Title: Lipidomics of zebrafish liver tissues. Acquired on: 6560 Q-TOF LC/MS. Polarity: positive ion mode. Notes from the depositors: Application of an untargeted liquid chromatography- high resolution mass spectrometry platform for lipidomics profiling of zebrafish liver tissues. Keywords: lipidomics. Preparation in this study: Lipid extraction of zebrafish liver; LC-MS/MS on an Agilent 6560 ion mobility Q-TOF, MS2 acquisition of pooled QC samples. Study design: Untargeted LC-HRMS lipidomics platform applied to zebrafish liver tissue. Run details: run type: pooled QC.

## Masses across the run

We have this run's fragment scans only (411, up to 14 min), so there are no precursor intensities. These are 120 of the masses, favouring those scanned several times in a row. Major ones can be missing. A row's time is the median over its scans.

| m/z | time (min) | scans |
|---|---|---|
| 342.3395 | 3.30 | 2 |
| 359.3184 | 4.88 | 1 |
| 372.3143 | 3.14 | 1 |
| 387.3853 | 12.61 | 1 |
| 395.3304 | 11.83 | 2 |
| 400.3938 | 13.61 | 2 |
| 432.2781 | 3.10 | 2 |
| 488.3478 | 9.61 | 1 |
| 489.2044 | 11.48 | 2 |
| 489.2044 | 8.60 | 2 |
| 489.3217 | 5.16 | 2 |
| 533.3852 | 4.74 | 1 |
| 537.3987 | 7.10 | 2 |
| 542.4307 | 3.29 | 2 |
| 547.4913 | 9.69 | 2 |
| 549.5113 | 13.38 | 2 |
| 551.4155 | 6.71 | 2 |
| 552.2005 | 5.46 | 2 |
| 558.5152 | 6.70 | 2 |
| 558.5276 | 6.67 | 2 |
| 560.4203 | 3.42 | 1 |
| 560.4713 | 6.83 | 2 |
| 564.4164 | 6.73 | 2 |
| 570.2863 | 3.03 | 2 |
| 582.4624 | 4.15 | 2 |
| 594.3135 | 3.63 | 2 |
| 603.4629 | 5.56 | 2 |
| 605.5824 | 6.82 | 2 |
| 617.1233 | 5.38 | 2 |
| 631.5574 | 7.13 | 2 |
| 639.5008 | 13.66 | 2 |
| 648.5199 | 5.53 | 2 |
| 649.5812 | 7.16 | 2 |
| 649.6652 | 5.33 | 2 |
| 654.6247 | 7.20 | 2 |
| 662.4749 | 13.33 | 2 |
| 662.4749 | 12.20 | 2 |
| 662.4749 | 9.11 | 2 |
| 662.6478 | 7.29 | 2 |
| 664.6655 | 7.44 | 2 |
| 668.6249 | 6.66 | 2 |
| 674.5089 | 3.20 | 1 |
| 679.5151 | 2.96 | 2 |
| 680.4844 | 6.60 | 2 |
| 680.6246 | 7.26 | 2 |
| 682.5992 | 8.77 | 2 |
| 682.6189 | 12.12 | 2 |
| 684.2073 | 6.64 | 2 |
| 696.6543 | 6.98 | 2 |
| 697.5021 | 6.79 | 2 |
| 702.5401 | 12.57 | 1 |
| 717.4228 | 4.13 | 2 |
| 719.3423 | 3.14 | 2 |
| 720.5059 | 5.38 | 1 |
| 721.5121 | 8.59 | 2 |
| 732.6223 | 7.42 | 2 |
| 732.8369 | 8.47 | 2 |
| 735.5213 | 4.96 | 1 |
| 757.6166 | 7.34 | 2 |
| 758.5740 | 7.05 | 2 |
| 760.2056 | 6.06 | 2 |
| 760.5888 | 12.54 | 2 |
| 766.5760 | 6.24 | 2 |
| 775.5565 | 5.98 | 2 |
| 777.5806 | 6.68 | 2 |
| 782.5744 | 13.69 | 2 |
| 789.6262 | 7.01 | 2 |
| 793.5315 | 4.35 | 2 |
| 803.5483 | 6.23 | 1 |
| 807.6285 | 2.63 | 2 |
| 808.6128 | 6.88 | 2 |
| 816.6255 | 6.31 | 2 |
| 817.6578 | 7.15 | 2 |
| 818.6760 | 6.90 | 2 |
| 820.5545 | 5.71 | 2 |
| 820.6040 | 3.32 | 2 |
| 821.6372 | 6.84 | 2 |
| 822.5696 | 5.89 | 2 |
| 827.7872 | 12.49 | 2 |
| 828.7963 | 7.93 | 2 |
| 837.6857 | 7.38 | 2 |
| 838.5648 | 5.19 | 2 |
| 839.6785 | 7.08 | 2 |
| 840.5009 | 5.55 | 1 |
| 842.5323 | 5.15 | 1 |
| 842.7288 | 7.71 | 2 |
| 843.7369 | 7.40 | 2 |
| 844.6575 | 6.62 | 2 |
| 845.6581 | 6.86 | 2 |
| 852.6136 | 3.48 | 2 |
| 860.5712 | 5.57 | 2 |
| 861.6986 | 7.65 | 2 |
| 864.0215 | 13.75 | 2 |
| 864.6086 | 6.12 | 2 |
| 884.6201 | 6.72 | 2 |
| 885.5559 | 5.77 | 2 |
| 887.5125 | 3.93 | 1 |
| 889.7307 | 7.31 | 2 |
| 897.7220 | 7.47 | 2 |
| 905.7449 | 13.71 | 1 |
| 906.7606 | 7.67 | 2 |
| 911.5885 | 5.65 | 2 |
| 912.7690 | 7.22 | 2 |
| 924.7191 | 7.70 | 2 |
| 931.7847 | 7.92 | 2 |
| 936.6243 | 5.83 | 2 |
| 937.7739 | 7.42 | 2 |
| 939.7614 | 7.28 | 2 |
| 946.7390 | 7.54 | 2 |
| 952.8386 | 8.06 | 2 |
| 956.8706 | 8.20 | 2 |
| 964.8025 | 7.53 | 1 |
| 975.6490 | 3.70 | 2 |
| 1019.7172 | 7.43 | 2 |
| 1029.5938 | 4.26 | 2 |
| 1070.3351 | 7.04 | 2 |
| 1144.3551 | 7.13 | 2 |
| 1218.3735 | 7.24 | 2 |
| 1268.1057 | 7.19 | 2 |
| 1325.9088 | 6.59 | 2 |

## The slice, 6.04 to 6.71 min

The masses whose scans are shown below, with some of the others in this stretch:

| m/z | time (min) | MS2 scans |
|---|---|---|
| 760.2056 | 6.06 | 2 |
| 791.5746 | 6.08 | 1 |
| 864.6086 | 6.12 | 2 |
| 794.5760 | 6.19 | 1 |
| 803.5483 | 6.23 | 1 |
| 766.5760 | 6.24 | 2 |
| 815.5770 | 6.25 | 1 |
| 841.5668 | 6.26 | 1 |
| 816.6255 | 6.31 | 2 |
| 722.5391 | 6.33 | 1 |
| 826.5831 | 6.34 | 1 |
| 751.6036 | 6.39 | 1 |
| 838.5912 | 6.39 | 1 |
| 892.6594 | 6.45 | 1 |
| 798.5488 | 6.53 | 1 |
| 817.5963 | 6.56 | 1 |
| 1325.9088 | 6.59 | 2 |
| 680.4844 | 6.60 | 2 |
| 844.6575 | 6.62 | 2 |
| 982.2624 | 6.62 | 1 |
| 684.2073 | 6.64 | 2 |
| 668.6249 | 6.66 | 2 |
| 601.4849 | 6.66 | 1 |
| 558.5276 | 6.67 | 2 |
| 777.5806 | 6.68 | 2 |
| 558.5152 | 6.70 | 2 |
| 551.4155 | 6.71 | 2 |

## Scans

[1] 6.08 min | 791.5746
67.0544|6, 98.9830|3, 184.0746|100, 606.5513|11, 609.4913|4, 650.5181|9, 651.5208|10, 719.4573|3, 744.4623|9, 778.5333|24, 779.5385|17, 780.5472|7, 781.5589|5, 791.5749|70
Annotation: A weak lead: SM 40:7;O3, C45H79N2O7P, [M+H]+.
Peaks: 67.0544: C5H7+ | 184.0746: C12H10NO+ | 791.5749: C45H80N2O7P+ (precursor)

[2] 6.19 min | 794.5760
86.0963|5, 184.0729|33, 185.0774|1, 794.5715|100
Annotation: The ion is C45H81NO8P+.
Peaks: 86.0963: C5H12N+ | 184.0729: C5H15NO4P+ | 794.5715: C45H81NO8P+ (precursor)

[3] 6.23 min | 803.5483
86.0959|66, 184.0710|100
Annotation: Tentative composition C44H78NNaO8P+. What was isolated is the M+1 isotope of that ion.

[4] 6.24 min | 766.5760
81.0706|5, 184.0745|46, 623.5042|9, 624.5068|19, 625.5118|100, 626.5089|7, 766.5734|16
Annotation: Tentative composition C44H81NO7P+. Class: Glycerophospholipids.
Peaks: 81.0706: C6H9+ | 626.5089: C33H73NO7P+ | 766.5734: C44H81NO7P+ (precursor)

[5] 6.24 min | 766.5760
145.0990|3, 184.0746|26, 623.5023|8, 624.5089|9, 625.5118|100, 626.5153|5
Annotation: Tentative composition C44H81NO7P+. Class: Glycerophospholipids.
Peaks: 624.5089: C37H71NO4P+

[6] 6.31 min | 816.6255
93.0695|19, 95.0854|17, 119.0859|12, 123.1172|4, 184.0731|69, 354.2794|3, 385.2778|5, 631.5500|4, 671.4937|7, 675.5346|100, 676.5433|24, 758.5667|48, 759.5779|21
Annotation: Low-mass fragments fit 119.0859 C9H11+, 95.0854 C7H11+, 93.0695 C7H9+. Formula: undetermined. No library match.

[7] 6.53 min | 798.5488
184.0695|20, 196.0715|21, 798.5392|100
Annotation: C42H82KNO8P+; most likely C42H82NO8P as [M+K]+. No structure assigned. Class: Glycerophospholipids. A better scan would help confirm this.
Peaks: 196.0715: C10H12O4+• | 798.5392: C42H82KNO8P+ (precursor)

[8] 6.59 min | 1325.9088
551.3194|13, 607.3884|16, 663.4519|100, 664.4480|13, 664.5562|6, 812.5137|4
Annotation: Tentative composition C84H127O8P2+. Another ion of the same compound would help confirm this. Much of the strong signal is not assigned to this ion.

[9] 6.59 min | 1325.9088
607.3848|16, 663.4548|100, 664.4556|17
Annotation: Tentative composition C84H127O8P2+. Another ion of the same compound would help confirm this. Much of the strong signal is not assigned to this ion.

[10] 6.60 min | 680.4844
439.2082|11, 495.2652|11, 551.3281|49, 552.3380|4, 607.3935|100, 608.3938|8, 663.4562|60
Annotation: Likely Tris(2,4-di-tert-butylphenyl)phosphate, CC(C)(C)c1ccc(OP(=O)(Oc2ccc(C(C)(C)C)cc2C(C)(C)C)Oc2ccc(C(C)(C)C)cc2C(C)(C)C)c(C(C)(C)C)c1 (C42H63O4P, [M+NH4]+). Class: Organic phosphoric acids and derivatives.
Peaks: 495.2652: C30H40O4P+ | 551.3281: C34H48O4P+ | 607.3935: C38H56O4P+ | 663.4562: C42H64O4P+
Structure candidates for C42H63O4P [M+NH4]+, most likely first: Tris(2,4-di-tert-butylphenyl)phosphate, CC(C)(C)c1ccc(OP(=O)(Oc2ccc(C(C)(C)C)cc2C(C)(C)C)Oc2ccc(C(C)(C)C)cc2C(C)(C)C)c(C(C)(C)C)c1, p=72% | tris(3,5-ditert-butylphenyl) phosphate, CC(C)(C)c1cc(OP(=O)(Oc2cc(C(C)(C)C)cc(C(C)(C)C)c2)Oc2cc(C(C)(C)C)cc(C(C)(C)C)c2)cc(C(C)(C)C)c1, p=4% | something else, p=24%

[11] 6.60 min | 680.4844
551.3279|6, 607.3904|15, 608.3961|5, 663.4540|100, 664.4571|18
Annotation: Likely Tris(2,4-di-tert-butylphenyl)phosphate, CC(C)(C)c1ccc(OP(=O)(Oc2ccc(C(C)(C)C)cc2C(C)(C)C)Oc2ccc(C(C)(C)C)cc2C(C)(C)C)c(C(C)(C)C)c1 (C42H63O4P, [M+NH4]+). A better scan would help confirm this.
Peaks: 551.3279: C34H48O4P+ | 607.3904: C38H56O4P+ | 663.4540: C42H64O4P+
Structure candidates for C42H63O4P [M+NH4]+, most likely first: Tris(2,4-di-tert-butylphenyl)phosphate, CC(C)(C)c1ccc(OP(=O)(Oc2ccc(C(C)(C)C)cc2C(C)(C)C)Oc2ccc(C(C)(C)C)cc2C(C)(C)C)c(C(C)(C)C)c1, p=74% | something else, p=26%

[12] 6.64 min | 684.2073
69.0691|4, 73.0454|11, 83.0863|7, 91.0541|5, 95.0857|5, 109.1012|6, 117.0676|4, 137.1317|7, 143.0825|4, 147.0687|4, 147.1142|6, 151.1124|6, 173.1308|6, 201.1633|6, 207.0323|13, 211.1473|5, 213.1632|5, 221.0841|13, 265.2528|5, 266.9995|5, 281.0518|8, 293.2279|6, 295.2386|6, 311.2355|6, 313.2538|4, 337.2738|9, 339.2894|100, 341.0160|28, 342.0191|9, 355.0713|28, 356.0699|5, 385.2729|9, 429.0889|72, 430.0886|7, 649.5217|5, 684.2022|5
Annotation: Likely siloxane background ion. A better scan would help confirm this.

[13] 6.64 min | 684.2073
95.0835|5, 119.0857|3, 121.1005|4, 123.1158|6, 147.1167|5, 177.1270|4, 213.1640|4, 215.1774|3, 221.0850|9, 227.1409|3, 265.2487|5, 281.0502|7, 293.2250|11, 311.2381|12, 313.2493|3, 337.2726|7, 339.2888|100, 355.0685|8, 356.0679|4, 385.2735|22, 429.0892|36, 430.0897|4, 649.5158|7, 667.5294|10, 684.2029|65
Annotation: Likely siloxane background ion. A better scan would help confirm this.

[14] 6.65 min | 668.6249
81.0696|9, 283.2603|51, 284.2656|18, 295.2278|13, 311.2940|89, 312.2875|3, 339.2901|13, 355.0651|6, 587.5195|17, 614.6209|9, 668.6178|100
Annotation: Tentative composition C41H82NO5+.
Peaks: 81.0696: C6H9+ | 295.2278: C18H31O3+ | 311.2940: C20H39O2+ | 339.2901: C21H39O3+ | 668.6178: C41H82NO5+ (precursor)

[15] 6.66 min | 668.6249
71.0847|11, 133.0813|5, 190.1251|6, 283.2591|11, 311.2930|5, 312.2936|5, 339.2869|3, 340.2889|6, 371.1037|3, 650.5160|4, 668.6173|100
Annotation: Tentative composition C41H82NO5+.

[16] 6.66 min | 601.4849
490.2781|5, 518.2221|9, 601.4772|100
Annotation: The ion is C36H66NaO5+. Another ion of the same compound would help confirm this.

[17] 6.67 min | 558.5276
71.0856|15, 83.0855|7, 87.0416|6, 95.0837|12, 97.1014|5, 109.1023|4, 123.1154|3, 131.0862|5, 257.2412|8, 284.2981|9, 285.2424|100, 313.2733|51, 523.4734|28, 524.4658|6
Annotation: Low-mass fragments fit 83.0855 C6H11+, 71.0856 C5H11+. Formula: undetermined. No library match.

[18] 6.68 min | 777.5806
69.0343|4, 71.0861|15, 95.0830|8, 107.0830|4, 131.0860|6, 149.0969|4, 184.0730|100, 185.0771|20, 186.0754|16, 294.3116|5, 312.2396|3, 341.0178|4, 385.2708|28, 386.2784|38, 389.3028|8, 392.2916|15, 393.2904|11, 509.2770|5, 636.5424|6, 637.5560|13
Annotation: Tentative composition C41H82N2O9P+.
Peaks: 71.0861: C5H11+ | 131.0860: C10H11+ | 184.0730: C5H15NO4P+ | 392.2916: C20H43NO4P+

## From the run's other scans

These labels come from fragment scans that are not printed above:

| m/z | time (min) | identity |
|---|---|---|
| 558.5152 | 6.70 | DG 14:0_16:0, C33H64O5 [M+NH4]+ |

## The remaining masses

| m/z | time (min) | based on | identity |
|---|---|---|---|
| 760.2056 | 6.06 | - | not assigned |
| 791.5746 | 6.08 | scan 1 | tentatively SM 40:7;O3, C45H79N2O7P [M+H]+ |
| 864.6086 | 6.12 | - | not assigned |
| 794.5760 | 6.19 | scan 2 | C45H81NO8P+ |
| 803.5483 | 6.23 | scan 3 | perhaps an isotope peak of C44H78NNaO8P+ |
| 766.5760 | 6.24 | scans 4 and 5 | tentatively C44H81NO7P+ |
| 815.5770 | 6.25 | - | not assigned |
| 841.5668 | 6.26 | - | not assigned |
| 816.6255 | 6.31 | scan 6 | not assigned |
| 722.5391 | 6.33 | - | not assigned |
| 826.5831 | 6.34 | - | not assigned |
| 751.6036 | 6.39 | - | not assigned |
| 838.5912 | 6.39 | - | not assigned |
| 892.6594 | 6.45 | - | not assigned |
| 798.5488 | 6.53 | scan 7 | probably C42H82NO8P [M+K]+ |
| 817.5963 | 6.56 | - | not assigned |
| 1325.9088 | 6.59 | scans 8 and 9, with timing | probably [2M+H]+ of the molecule that gives 680.4844 (likely Tris(2,4-di-tert-butylphenyl)phosphate), usually a lab contaminant |
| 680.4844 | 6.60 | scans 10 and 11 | likely Tris(2,4-di-tert-butylphenyl)phosphate, C42H63O4P [M+NH4]+, usually a lab contaminant |
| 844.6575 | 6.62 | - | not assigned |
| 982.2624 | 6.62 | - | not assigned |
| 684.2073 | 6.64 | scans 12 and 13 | probably a siloxane background ion |
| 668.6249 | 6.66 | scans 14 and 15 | tentatively C41H82NO5+ |
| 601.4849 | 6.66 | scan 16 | probably C36H66NaO5+ |
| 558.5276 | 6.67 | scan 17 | not assigned |
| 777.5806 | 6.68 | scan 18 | tentatively C41H82N2O9P+ |
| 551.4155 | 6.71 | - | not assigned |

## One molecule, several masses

- At 6.60 min, 2 masses probably come from one molecule, likely Tris(2,4-di-tert-butylphenyl)phosphate (C42H63O4P), usually a lab contaminant: 680.4844 [M+NH4]+ and 1325.9088 [2M+H]+.